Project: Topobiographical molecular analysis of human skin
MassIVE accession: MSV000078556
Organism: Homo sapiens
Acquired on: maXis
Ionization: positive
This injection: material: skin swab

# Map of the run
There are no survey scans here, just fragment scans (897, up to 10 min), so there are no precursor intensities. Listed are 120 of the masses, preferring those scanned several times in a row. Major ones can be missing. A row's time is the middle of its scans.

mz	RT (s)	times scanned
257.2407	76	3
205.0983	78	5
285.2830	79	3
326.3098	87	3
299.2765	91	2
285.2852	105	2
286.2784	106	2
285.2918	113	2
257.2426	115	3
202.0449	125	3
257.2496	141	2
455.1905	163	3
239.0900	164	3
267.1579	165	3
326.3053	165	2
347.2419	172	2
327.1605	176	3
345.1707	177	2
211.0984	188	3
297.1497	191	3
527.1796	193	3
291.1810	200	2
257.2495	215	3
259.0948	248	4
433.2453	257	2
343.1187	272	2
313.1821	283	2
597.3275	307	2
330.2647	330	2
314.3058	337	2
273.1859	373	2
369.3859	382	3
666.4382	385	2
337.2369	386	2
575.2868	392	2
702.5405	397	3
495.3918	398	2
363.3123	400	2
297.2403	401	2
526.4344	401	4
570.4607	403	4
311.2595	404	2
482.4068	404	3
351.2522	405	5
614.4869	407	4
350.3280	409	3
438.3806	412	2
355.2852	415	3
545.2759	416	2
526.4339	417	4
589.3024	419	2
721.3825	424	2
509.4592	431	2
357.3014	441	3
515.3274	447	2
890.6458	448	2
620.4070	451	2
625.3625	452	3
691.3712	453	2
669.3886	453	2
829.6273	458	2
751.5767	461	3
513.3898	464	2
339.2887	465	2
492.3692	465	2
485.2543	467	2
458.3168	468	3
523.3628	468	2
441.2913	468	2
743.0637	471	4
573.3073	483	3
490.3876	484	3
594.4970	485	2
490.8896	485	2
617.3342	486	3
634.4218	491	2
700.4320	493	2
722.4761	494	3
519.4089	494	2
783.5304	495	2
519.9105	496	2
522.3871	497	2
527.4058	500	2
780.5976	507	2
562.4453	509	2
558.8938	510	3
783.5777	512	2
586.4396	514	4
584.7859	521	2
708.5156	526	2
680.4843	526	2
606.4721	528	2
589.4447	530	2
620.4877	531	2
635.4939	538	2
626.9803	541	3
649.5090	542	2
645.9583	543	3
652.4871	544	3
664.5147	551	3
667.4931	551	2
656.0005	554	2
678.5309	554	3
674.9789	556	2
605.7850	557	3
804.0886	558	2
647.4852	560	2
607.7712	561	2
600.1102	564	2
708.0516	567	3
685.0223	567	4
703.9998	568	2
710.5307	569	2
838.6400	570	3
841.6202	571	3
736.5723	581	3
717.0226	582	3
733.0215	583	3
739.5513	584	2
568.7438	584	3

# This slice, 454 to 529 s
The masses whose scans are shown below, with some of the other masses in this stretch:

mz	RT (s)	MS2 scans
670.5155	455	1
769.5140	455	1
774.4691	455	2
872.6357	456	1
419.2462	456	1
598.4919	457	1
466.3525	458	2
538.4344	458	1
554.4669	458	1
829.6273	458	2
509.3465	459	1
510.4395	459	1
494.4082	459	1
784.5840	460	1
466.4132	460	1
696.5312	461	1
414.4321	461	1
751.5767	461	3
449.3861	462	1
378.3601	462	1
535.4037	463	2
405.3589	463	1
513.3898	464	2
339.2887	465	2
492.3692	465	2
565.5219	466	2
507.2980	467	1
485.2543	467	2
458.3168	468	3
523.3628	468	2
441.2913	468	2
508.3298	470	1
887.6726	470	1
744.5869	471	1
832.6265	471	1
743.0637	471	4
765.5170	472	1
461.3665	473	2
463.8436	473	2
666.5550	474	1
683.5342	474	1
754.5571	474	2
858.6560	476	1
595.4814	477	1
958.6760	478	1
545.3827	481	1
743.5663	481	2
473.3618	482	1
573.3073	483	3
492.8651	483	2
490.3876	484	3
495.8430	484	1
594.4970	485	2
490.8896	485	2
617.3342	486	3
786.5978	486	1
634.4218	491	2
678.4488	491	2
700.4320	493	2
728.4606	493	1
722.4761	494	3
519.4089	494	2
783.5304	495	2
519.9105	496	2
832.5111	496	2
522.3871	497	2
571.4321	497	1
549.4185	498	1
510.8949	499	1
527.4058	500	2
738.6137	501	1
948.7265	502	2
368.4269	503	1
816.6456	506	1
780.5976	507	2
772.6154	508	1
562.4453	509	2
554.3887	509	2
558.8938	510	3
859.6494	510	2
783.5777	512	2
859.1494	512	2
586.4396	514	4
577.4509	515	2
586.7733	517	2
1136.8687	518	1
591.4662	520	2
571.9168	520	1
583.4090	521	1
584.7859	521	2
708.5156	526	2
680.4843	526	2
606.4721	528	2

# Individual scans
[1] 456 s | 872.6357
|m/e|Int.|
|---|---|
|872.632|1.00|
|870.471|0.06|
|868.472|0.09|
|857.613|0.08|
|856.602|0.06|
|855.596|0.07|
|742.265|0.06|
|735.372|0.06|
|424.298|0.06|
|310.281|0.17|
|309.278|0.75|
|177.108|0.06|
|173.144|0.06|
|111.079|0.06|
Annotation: Ion formula probably C48H91NO10P+.
Annotated peaks:
- m/z 111.079 C7H11O+
- m/z 309.278 C20H37O2+
- m/z 856.602 C47H87NO10P+ (loss of CH4)
- m/z 872.632 C48H91NO10P+ precursor

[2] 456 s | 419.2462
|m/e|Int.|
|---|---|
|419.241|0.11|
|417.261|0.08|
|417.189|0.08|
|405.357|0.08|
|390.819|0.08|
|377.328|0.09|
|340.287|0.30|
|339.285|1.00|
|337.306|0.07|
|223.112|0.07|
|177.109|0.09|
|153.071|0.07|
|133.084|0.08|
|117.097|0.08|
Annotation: Ion formula probably C19H40NaO6S+. Another ion of the same compound would help confirm this. Estimated probability 0.65.
Annotated peaks:
- m/z 133.084 C6H13O3+
- m/z 339.285 C19H40NaO3+ (loss of SO3)
- m/z 419.241 C19H40NaO6S+ precursor

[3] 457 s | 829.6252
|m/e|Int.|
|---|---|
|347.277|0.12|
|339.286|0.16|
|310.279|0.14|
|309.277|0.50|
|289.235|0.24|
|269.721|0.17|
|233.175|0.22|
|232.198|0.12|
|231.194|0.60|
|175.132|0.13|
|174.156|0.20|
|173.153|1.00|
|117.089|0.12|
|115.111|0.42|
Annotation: Likely formula C43H88O14 ([M+H]+, ion C43H89O14+). Estimated probability 0.88. Class: Organooxygen compounds.
Annotated peaks:
- m/z 115.111 C7H15O+
- m/z 117.089 C6H13O2+
- m/z 173.153 C10H21O2+
- m/z 175.132 C9H19O3+
- m/z 231.194 C13H27O3+
- m/z 233.175 C12H25O4+
- m/z 289.235 C16H33O4+
- m/z 309.277 C20H37O2+
- m/z 339.286 C21H39O3+
- m/z 347.277 C19H39O5+
Ranked candidates for C43H88O14 [M+H]+:
- CCCCOC(C)COC(C)COC(C)COC(C)COC(C)COC(C)COC(C)COC(C)COC(C)COC(C)COC(C)COC(C)COC(C)CO (18%)
- CCCCOCC(C)OCC(C)OCC(C)OCC(C)OCC(C)OCC(C)OCC(C)OCC(C)OCC(C)OCC(C)OCC(C)OCC(C)OCC(C)O (in silico) (8%)
- CCCCOCCCOCCCOCCCOCCCOCCCOCCCOCCCOCCCOCCCOCCCOCCCOCCCOCCCO (5%)
- other (69%)

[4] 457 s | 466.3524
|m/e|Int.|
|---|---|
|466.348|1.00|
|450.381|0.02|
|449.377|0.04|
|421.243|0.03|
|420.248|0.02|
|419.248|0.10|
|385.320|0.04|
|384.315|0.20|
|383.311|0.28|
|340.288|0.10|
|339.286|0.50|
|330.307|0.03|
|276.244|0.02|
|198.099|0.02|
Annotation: Likely formula C25H49NO5 ([M+Na]+, ion C25H49NNaO5+). Another ion of the same compound would help confirm this. Estimated probability 0.73.

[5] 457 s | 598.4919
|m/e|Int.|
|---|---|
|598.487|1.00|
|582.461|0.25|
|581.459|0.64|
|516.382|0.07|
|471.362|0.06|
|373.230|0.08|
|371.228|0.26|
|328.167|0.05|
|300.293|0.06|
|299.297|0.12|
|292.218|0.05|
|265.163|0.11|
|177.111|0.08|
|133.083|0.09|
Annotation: Ion formula probably C31H68NO9+. A better scan would help confirm this. Estimated probability 0.76.
Annotated peaks:
- m/z 265.163 C12H25O6+
- m/z 371.228 C16H35O9+
- m/z 581.459 C31H65O9+ (loss of NH3)
- m/z 598.487 C31H68NO9+ precursor

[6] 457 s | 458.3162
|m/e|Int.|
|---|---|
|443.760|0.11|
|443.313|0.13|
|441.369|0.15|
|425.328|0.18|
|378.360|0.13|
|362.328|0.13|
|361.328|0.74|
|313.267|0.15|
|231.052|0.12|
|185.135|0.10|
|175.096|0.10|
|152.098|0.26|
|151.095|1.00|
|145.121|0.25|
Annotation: Ion formula probably C21H48NO7S+. Another ion of the same compound would help confirm this. Estimated probability 0.60.
Annotated peaks:
- m/z 145.121 C8H17O2+
- m/z 151.095 C6H15O4+
- m/z 175.096 C8H15O4+
- m/z 185.135 C11H21S+
- m/z 231.052 C6H15O7S+
- m/z 361.328 C21H45O4+ (loss of H3NO3S)
- m/z 362.328 C20H44NO4+ (loss of CH4O3S)

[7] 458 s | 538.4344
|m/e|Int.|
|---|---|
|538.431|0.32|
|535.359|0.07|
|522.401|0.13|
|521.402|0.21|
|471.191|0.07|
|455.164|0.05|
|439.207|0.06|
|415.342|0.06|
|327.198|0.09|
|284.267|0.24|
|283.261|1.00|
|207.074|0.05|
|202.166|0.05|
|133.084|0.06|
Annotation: Tentatively CCCCCCCCCCCCCCCC(=O)OCCOCCOCCOCCOCCOCCO or a related isomer (C28H56O8, [M+NH4]+). A better scan would help confirm this. Estimated probability 0.57.
Annotated peaks:
- m/z 283.261 C18H35O2+
- m/z 327.198 C14H31O8+
- m/z 521.402 C28H57O8+ (loss of NH3)
- m/z 522.401 C27H56NO8+ (loss of CH4)
- m/z 538.431 C28H60NO8+ precursor

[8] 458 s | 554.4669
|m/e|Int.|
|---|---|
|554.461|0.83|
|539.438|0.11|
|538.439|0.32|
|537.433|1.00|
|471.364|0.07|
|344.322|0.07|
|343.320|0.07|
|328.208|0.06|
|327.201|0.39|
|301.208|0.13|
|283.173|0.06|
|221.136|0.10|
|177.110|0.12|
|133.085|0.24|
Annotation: Tentatively CCCCCCCCCCCCCCCOCCOCCOCCOCCOCCOCCOCCO or a related isomer (C29H60O8, [M+NH4]+). Estimated probability 0.62. Class: Organooxygen compounds.
Annotated peaks:
- m/z 283.173 C12H27O7+
- m/z 327.201 C14H31O8+
- m/z 537.433 C29H61O8+ (loss of NH3)
- m/z 554.461 C29H64NO8+ precursor

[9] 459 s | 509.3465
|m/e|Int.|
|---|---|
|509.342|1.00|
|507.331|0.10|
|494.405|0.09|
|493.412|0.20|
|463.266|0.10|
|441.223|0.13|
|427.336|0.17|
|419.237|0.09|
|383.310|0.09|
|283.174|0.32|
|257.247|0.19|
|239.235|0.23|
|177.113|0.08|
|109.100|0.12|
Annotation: Ion formula probably C27H50NaO7+.
Annotated peaks:
- m/z 239.235 C16H31O+
- m/z 257.247 C16H33O2+
- m/z 283.174 C12H27O7+
- m/z 509.342 C27H50NaO7+ precursor

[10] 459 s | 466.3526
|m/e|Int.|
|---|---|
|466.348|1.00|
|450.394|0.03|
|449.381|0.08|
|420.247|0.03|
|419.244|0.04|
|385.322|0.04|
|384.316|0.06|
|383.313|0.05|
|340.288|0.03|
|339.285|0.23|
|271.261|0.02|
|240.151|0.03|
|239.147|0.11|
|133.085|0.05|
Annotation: Ion formula probably C25H49NNaO5+. Another ion of the same compound would help confirm this. Estimated probability 0.70.
Annotated peaks:
- m/z 271.261 C17H35O2+
- m/z 466.348 C25H49NNaO5+ precursor

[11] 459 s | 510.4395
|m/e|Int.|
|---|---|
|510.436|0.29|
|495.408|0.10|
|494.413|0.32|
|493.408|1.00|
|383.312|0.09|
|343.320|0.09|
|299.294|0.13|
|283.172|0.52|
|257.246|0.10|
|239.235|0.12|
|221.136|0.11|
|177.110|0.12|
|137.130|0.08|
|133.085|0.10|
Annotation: Tentatively CCCCCCCCCCCCCCCOCCOCCOCCOCCOCCOCCO or a related isomer (C27H56O7, [M+NH4]+). A better scan would help confirm this. Estimated probability 0.52.
Annotated peaks:
- m/z 137.130 C10H17+
- m/z 239.235 C16H31O+
- m/z 257.246 C16H33O2+
- m/z 283.172 C12H27O7+
- m/z 493.408 C27H57O7+ (loss of NH3)
- m/z 510.436 C27H60NO7+ precursor

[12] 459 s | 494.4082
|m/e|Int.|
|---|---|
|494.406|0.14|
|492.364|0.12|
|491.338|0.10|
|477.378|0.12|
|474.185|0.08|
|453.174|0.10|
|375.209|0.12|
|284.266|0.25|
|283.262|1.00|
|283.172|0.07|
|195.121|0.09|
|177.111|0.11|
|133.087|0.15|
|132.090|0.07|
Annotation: Ion formula probably C26H56NO7+. A better scan would help confirm this. Much of the strong signal is not assigned to this ion.

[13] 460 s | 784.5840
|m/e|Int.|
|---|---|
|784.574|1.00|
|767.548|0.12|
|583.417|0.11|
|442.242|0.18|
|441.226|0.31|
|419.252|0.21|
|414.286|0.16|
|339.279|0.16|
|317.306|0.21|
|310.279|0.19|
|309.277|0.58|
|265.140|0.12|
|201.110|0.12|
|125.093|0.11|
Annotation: Ion formula probably C40H82NO13+. A better scan would help confirm this. Estimated probability 0.73.
Annotated peaks:
- m/z 201.110 C10H17O4+
- m/z 265.140 C15H21O4+
- m/z 309.277 C20H37O2+
- m/z 414.286 C22H40NO6+
- m/z 419.252 C28H35O3+
- m/z 441.226 C19H37O11+
- m/z 767.548 C40H79O13+ (loss of NH3)
- m/z 784.574 C40H82NO13+ precursor

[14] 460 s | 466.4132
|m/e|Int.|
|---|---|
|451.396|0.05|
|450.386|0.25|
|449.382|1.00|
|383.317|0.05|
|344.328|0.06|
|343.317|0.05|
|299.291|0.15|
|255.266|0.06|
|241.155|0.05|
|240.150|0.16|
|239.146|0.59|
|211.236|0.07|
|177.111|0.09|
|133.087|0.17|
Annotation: Likely formula C25H52O6 ([M+NH4]+, ion C25H56NO6+). Estimated probability 0.81.
Annotated peaks:
- m/z 239.146 C10H23O6+
- m/z 255.266 C17H35O+
- m/z 449.382 C25H53O6+ (loss of NH3)
Ranked candidates for C25H52O6 [M+NH4]+:
- CCCCCCCCCCCCCCCOCCOCCOCCOCCOCCO (45%)
- CC(C)CCCC(C)CCCC(C)CCOCCOCCOCCOCCOCCO (7%)
- other (48%)

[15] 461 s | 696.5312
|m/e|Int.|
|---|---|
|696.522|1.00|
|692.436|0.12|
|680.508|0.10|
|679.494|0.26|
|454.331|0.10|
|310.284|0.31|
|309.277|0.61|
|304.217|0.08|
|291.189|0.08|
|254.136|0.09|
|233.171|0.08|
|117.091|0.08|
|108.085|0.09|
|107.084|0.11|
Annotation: Likely formula C36H70O11 ([M+NH4]+, ion C36H74NO11+). A better scan would help confirm this. Estimated probability 0.75.
Annotated peaks:
- m/z 107.084 C8H11+
- m/z 117.091 C6H13O2+
- m/z 233.171 C12H25O4+
- m/z 254.136 C13H20NO4+
- m/z 309.277 C20H37O2+
- m/z 454.331 C22H48NO8+
- m/z 679.494 C36H71O11+ (loss of NH3)
- m/z 696.522 C36H74NO11+ precursor
Ranked candidates for C36H70O11 [M+NH4]+:
- CCCCCCCCC=CCCCCCCCC(=O)OCCOCCOCCOCCOCCOCCOCCOCCOCCO (48%)
- other (52%)

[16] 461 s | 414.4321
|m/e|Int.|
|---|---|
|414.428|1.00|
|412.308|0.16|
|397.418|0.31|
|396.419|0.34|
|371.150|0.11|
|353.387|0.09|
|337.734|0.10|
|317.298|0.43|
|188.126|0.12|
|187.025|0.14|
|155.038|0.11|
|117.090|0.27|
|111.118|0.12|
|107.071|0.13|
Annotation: Ion formula probably C26H56NO2+. A better scan would help confirm this.

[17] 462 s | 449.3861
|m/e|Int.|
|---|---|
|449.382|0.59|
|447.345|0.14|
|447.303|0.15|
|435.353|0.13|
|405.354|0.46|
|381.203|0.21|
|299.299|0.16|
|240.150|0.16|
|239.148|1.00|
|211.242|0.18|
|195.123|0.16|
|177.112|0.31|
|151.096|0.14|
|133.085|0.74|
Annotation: Elutes with scan 14, and together they fit one molecule, C25H52O6, as [M+NH4]+ there and [M+H]+ here. So this ion is probably C25H53O6+.
Annotated peaks:
- m/z 151.096 C6H15O4+
- m/z 195.123 C8H19O5+
- m/z 211.242 C15H31+
- m/z 239.148 C10H23O6+
- m/z 405.354 C23H49O5+ (loss of C2H4O)
- m/z 449.382 C25H53O6+ precursor
Ranked candidates for C25H52O6 [M+H]+:
- CCCCCCCCCCCCCCCOCCOCCOCCOCCOCCO (46%)
- other (54%)

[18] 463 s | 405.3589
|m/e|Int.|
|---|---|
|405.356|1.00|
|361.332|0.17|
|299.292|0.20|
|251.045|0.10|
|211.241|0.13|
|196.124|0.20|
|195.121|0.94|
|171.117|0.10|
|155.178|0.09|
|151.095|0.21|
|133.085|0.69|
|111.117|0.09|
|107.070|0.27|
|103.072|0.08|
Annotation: Likely formula C23H48O5 ([M+H]+, ion C23H49O5+). Estimated probability 0.82.
Annotated peaks:
- m/z 107.070 C4H11O3+
- m/z 111.117 C8H15+
- m/z 151.095 C6H15O4+
- m/z 155.178 C11H23+
- m/z 195.121 C8H19O5+
- m/z 211.241 C15H31+
- m/z 299.292 C19H39O2+
- m/z 361.332 C21H45O4+ (loss of C2H4O)
- m/z 405.356 C23H49O5+ precursor
Ranked candidates for C23H48O5 [M+H]+:
- 2-[2-[2-(2-pentadecoxyethoxy)ethoxy]ethoxy]ethanol, CCCCCCCCCCCCCCCOCCOCCOCCOCCO (21%)
- other (79%)

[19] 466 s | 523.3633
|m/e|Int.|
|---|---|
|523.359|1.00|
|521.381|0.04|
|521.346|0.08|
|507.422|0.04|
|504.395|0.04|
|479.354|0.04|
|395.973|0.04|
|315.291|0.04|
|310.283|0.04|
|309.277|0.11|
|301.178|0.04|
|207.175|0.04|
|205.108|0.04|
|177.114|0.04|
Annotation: Ion formula probably C28H52NaO7+. Another ion of the same compound would help confirm this.

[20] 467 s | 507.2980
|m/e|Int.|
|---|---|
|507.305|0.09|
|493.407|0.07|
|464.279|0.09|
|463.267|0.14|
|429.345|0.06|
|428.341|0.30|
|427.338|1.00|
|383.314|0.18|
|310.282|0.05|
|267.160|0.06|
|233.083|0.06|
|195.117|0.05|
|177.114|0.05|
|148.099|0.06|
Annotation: Ion formula probably C23H48NaO8S+. A better scan would help confirm this. Estimated probability 0.69.
Annotated peaks:
- m/z 383.314 C21H44NaO4+
- m/z 427.338 C23H48NaO5+ (loss of SO3)
Ranked candidates for C23H48O8S [M+Na]+:
- CCCCCCCCCCCCCCCOCCOCCOCCOCCOS(=O)(=O)O (42%)
- other (58%)

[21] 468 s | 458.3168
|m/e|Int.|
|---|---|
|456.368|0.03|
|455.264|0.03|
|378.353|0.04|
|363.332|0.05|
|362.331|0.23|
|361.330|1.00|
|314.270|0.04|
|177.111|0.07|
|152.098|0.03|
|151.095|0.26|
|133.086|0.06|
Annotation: Tentatively 2-[2-(2-pentadecoxyethoxy)ethoxy]ethyl hydrogen sulfate, CCCCCCCCCCCCCCCOCCOCCOCCOS(=O)(=O)O or a related isomer (C21H44O7S, [M+NH4]+). A better scan would help confirm this. Estimated probability 0.53.
Annotated peaks:
- m/z 133.086 C6H13O3+
- m/z 151.095 C6H15O4+
- m/z 177.111 C8H17O4+
- m/z 314.270 C18H36NO3+
- m/z 361.330 C21H45O4+ (loss of H3NO3S)

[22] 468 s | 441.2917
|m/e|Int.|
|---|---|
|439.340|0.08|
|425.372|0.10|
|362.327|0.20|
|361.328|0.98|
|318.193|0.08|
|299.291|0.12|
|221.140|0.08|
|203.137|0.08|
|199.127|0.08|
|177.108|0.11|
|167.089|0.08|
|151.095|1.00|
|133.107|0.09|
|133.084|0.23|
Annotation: Comes out with scan 21, and the two masses fit one molecule, C21H44O7S, as [M+NH4]+ there and [M+H]+ here. Tentatively 2-[2-(2-pentadecoxyethoxy)ethoxy]ethyl hydrogen sulfate, CCCCCCCCCCCCCCCOCCOCCOCCOS(=O)(=O)O or a related isomer (C21H44O7S, [M+H]+). Estimated probability 0.57. Class: Organic sulfuric acids and derivatives. A better scan would help confirm this.
Annotated peaks:
- m/z 133.084 C6H13O3+
- m/z 151.095 C6H15O4+
- m/z 221.140 C10H21O5+
- m/z 299.291 C19H39O2+
- m/z 361.328 C21H45O4+ (loss of SO3)

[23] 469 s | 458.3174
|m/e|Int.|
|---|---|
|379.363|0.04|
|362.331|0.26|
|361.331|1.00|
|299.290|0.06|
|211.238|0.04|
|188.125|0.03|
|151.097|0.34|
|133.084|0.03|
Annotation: Tentatively 2-[2-(2-pentadecoxyethoxy)ethoxy]ethyl hydrogen sulfate, CCCCCCCCCCCCCCCOCCOCCOCCOS(=O)(=O)O or a related isomer (C21H44O7S, [M+NH4]+). A better scan would help confirm this. Estimated probability 0.54.
Annotated peaks:
- m/z 151.097 C6H15O4+
- m/z 299.290 C19H39O2+
- m/z 361.331 C21H45O4+ (loss of H3NO3S)

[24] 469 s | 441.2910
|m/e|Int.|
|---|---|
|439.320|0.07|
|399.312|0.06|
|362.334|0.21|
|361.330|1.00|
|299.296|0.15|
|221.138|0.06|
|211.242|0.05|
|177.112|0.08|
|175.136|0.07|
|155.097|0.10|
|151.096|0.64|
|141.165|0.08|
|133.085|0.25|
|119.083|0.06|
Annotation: Appears at about the same time as scan 21, and the two masses fit one molecule, C21H44O7S, as [M+NH4]+ there and [M+H]+ here. Tentatively 2-[2-(2-pentadecoxyethoxy)ethoxy]ethyl hydrogen sulfate, CCCCCCCCCCCCCCCOCCOCCOCCOS(=O)(=O)O or a related isomer (C21H44O7S, [M+H]+). Estimated probability 0.57. Class: Organic sulfuric acids and derivatives.
Annotated peaks:
- m/z 133.085 C6H13O3+
- m/z 141.165 C10H21+
- m/z 151.096 C6H15O4+
- m/z 177.112 C8H17O4+
- m/z 211.242 C15H31+
- m/z 221.138 C10H21O5+
- m/z 299.296 C19H39O2+
- m/z 361.330 C21H45O4+ (loss of SO3)

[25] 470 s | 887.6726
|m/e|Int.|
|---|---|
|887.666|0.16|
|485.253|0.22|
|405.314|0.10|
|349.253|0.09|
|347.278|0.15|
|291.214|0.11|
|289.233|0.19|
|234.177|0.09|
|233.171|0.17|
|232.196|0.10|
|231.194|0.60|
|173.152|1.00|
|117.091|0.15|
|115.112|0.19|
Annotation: Ion formula probably C46H95O15+. Estimated probability 0.73. Class: Organooxygen compounds.
Annotated peaks:
- m/z 115.112 C7H15O+
- m/z 117.091 C6H13O2+
- m/z 173.152 C10H21O2+
- m/z 231.194 C13H27O3+
- m/z 233.171 C12H25O4+
- m/z 289.233 C16H33O4+
- m/z 291.214 C15H31O5+
- m/z 347.278 C19H39O5+
- m/z 405.314 C29H41O+
- m/z 887.666 C46H95O15+ precursor
Ranked candidates for C46H94O15 [M+H]+:
- CCCCOCC(C)OCC(C)OCC(C)OCC(C)OCC(C)OCC(C)OCC(C)OCC(C)OCC(C)OCC(C)OCC(C)OCC(C)OCC(C)OCC(C)O (32%)
- CCCCOC(C)COC(C)COC(C)COC(C)COC(C)COC(C)COC(C)COC(C)COC(C)COC(C)COC(C)COC(C)COC(C)COC(C)CO (27%)
- other (41%)

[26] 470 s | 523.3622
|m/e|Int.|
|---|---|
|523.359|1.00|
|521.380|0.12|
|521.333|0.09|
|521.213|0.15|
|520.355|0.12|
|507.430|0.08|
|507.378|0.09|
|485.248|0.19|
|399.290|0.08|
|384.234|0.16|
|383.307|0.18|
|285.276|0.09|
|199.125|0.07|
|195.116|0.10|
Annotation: Composition C28H52NaO7+; not identified further. Another ion of the same compound would help confirm this.

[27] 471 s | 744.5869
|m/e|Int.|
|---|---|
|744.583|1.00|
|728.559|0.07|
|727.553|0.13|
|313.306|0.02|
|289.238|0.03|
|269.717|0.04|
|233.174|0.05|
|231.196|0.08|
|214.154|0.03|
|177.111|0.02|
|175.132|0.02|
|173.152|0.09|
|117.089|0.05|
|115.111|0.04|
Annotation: Ion formula probably C38H82NO12+. A better scan would help confirm this. Estimated probability 0.85.
Annotated peaks:
- m/z 115.111 C7H15O+
- m/z 117.089 C6H13O2+
- m/z 173.152 C10H21O2+
- m/z 175.132 C9H19O3+
- m/z 177.111 C8H17O4+
- m/z 231.196 C13H27O3+
- m/z 233.174 C12H25O4+
- m/z 313.306 C20H41O2+
- m/z 727.553 C38H79O12+ (loss of NH3)
- m/z 744.583 C38H82NO12+ precursor

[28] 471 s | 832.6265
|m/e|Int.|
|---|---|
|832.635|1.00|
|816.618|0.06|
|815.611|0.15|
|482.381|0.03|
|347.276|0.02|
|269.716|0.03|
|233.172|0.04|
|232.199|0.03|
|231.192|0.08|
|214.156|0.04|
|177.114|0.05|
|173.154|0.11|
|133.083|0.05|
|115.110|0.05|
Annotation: Ion formula probably C42H90NO14+. A better scan would help confirm this. Estimated probability 0.81.
Annotated peaks:
- m/z 115.110 C7H15O+
- m/z 133.083 C6H13O3+
- m/z 173.154 C10H21O2+
- m/z 231.192 C13H27O3+
- m/z 233.172 C12H25O4+
- m/z 347.276 C19H39O5+
- m/z 815.611 C42H87O14+ (loss of NH3)
- m/z 832.635 C42H90NO14+ precursor

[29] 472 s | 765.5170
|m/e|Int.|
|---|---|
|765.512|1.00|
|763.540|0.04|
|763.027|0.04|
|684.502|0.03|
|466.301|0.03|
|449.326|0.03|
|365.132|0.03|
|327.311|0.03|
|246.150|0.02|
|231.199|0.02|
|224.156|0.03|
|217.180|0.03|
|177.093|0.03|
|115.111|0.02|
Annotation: Ion formula probably C38H78KO12+. Another ion of the same compound would help confirm this.

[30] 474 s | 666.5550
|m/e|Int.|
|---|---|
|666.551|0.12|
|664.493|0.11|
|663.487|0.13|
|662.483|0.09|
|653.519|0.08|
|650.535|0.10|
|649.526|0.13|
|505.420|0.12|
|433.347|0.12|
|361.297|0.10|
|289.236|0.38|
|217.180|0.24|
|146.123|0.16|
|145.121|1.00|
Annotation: Likely formula C36H72O9 ([M+NH4]+, ion C36H76NO9+). A better scan would help confirm this. Estimated probability 0.73.
Annotated peaks:
- m/z 145.121 C8H17O2+
- m/z 217.180 C12H25O3+
- m/z 289.236 C16H33O4+
- m/z 433.347 C24H49O6+
- m/z 649.526 C36H73O9+ (loss of NH3)
- m/z 666.551 C36H76NO9+ precursor
Ranked candidates for C36H72O9 [M+NH4]+:
- 1,6,11,16,21,26,31,36,41-nonaoxacyclopentatetracontane, C1CCOCCCCOCCCCOCCCCOCCCCOCCCCOCCCCOCCCCOCCCCOC1 (34%)
- other (66%)

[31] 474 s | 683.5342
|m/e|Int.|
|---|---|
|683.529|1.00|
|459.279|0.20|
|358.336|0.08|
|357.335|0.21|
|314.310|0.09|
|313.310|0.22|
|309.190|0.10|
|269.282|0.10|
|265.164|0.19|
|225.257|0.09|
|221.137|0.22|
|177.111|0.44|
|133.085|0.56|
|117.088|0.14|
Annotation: Ion formula probably C36H75O11+. A better scan would help confirm this. Estimated probability 0.63.
Annotated peaks:
- m/z 133.085 C6H13O3+
- m/z 177.111 C8H17O4+
- m/z 221.137 C10H21O5+
- m/z 225.257 C16H33+
- m/z 265.164 C12H25O6+
- m/z 269.282 C18H37O+
- m/z 309.190 C14H29O7+
- m/z 313.310 C20H41O2+
- m/z 357.335 C22H45O3+
- m/z 459.279 C20H43O11+
- m/z 683.529 C36H75O11+ precursor
Ranked candidates for C36H74O11 [M+H]+:
- CCCCCCCCCCCCCCCCOCCOCCOCCOCCOCCOCCOCCOCCOCCOCCO (35%)
- other (65%)

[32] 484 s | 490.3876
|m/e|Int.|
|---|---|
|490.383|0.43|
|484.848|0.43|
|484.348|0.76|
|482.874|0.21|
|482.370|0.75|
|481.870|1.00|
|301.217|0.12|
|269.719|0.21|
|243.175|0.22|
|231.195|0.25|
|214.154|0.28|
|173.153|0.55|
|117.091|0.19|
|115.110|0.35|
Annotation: Ion formula probably C30H52NO4+. A better scan would help confirm this. Much of the strong signal is not assigned to this ion.

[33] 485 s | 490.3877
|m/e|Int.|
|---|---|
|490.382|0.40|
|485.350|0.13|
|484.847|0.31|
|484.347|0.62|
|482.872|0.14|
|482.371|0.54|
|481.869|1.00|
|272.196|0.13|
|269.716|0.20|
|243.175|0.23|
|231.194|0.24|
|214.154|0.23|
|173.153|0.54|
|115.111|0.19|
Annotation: Ion formula probably C30H52NO4+. A better scan would help confirm this. Much of the strong signal is not assigned to this ion.

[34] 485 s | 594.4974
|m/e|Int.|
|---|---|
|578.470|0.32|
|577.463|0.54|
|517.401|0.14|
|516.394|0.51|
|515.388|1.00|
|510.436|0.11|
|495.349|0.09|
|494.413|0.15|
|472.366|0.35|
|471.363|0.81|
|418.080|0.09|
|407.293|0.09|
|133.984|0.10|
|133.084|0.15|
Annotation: Ion formula probably C32H68NO8+. A better scan would help confirm this.

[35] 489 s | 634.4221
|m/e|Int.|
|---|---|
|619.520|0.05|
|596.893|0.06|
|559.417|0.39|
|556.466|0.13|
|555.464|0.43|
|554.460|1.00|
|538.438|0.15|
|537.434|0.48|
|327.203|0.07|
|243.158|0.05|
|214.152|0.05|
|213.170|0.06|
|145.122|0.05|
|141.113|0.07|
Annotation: Likely formula C29H60O11S ([M+NH4]+, ion C29H64NO11S+).

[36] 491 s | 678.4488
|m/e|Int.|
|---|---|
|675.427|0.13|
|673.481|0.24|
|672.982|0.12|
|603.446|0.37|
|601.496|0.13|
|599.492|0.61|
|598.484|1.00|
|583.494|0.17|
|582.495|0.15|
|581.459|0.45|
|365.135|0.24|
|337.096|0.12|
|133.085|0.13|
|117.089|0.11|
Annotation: Ion formula probably C31H68NO12S+. Another ion of the same compound would help confirm this.

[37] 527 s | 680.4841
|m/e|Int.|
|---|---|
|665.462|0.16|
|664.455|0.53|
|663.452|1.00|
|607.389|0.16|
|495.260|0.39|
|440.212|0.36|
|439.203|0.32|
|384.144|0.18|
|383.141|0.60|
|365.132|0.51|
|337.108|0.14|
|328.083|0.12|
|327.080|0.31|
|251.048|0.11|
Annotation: [M+NH4]+ of C42H63O4P, probably Tris(2,4-di-tert-butylphenyl)phosphate, CC(C)(C)c1ccc(OP(=O)(Oc2ccc(C(C)(C)C)cc2C(C)(C)C)Oc2ccc(C(C)(C)C)cc2C(C)(C)C)c(C(C)(C)C)c1. Estimated probability 0.81.
Annotated peaks:
- m/z 383.141 C22H24O4P+
- m/z 439.203 C26H32O4P+
- m/z 495.260 C30H40O4P+
- m/z 607.389 C38H56O4P+ (loss of C4H11N)
- m/z 663.452 C42H64O4P+ (loss of NH3)
Ranked candidates for C42H63O4P [M+NH4]+:
- Tris(2,4-di-tert-butylphenyl)phosphate, CC(C)(C)c1ccc(OP(=O)(Oc2ccc(C(C)(C)C)cc2C(C)(C)C)Oc2ccc(C(C)(C)C)cc2C(C)(C)C)c(C(C)(C)C)c1 (81%)
- other (19%)

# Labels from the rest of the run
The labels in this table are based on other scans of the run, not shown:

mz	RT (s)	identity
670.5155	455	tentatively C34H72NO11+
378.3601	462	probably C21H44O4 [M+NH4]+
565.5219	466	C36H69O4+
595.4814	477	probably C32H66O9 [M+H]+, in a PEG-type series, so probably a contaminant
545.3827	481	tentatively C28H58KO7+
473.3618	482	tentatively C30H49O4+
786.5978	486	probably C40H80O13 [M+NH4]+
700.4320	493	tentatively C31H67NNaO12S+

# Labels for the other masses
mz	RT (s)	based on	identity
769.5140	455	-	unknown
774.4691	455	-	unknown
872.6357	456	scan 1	tentatively C48H91NO10P+
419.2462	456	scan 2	tentatively C19H40NaO6S+
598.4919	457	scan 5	tentatively C31H68NO9+
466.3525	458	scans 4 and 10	probably C25H49NO5 [M+Na]+
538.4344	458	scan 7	tentatively CCCCCCCCCCCCCCCC(=O)OCCOCCOCCOCCOCCOCCO or an isomer, C28H56O8 [M+NH4]+, usually a lab contaminant
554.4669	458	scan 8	tentatively CCCCCCCCCCCCCCCOCCOCCOCCOCCOCCOCCOCCO or an isomer, C29H60O8 [M+NH4]+, usually a lab contaminant
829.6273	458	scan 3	probably C43H88O14 [M+H]+
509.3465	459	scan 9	tentatively C27H50NaO7+
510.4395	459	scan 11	tentatively CCCCCCCCCCCCCCCOCCOCCOCCOCCOCCOCCO or an isomer, C27H56O7 [M+NH4]+, usually a lab contaminant
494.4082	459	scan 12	tentatively C26H56NO7+ (the spectrum may be mixed)
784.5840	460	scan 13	tentatively C40H82NO13+
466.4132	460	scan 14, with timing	probably [M+NH4]+ of the molecule that gives 449.3861 (C25H52O6)
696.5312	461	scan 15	probably C36H70O11 [M+NH4]+
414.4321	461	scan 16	tentatively C26H56NO2+
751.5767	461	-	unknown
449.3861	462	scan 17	probably C25H52O6 [M+H]+
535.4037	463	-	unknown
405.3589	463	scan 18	probably C23H48O5 [M+H]+
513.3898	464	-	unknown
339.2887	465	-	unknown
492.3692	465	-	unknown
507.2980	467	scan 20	tentatively C23H48NaO8S+
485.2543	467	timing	probably [M+2Na-H]+ of the molecule that gives 441.2913 (C21H44O7S), usually a lab contaminant
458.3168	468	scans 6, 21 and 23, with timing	probably [M+NH4]+ of the molecule that gives 441.2913 (C21H44O7S), usually a lab contaminant
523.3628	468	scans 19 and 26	tentatively C28H52NaO7+
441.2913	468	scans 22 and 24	tentatively 2-[2-(2-pentadecoxyethoxy)ethoxy]ethyl hydrogen sulfate or an isomer, C21H44O7S [M+H]+, usually a lab contaminant
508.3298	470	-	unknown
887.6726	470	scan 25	tentatively C46H95O15+
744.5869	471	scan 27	tentatively C38H82NO12+
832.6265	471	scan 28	tentatively C42H90NO14+
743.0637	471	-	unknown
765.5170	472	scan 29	tentatively C38H78KO12+
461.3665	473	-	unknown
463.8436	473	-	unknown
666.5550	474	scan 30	probably C36H72O9 [M+NH4]+
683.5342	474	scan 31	tentatively C36H75O11+
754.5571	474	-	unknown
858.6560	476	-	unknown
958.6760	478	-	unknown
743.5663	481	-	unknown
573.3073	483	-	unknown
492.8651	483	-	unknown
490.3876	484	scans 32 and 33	tentatively C30H52NO4+ (the spectrum may be mixed)
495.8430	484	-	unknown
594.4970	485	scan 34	tentatively C32H68NO8+
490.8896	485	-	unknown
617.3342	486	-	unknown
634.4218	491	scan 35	probably C29H60O11S [M+NH4]+
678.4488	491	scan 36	tentatively C31H68NO12S+
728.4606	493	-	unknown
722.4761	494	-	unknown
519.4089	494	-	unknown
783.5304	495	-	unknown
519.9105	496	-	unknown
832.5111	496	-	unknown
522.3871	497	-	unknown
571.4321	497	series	likely a PEG-type polymer or detergent, in a series 44.026 Da apart in neutral mass
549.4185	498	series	likely a PEG-type polymer or detergent, in a series 44.026 Da apart in neutral mass
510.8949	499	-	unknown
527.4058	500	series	likely a PEG-type polymer or detergent, in a series 44.026 Da apart in neutral mass
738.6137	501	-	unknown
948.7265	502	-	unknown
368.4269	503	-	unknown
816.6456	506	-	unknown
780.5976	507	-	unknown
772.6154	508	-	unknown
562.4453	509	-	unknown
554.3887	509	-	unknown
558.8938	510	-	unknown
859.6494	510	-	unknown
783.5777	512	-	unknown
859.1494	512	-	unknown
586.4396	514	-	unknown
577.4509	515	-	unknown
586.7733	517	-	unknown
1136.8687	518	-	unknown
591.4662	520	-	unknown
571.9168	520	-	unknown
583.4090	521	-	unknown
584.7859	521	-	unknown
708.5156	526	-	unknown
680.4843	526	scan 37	likely Tris(2,4-di-tert-butylphenyl)phosphate, C42H63O4P [M+NH4]+, usually a lab contaminant
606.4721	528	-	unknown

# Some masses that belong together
- At 462 s, 2 masses probably come from one molecule, C25H52O6: 449.3861 [M+H]+ and 466.4132 [M+NH4]+.
- At 468 s, 3 masses probably come from one molecule, tentatively 2-[2-(2-pentadecoxyethoxy)ethoxy]ethyl hydrogen sulfate or an isomer (C21H44O7S), usually a lab contaminant: 441.2913 [M+H]+, 458.3168 [M+NH4]+ and 485.2543 [M+2Na-H]+.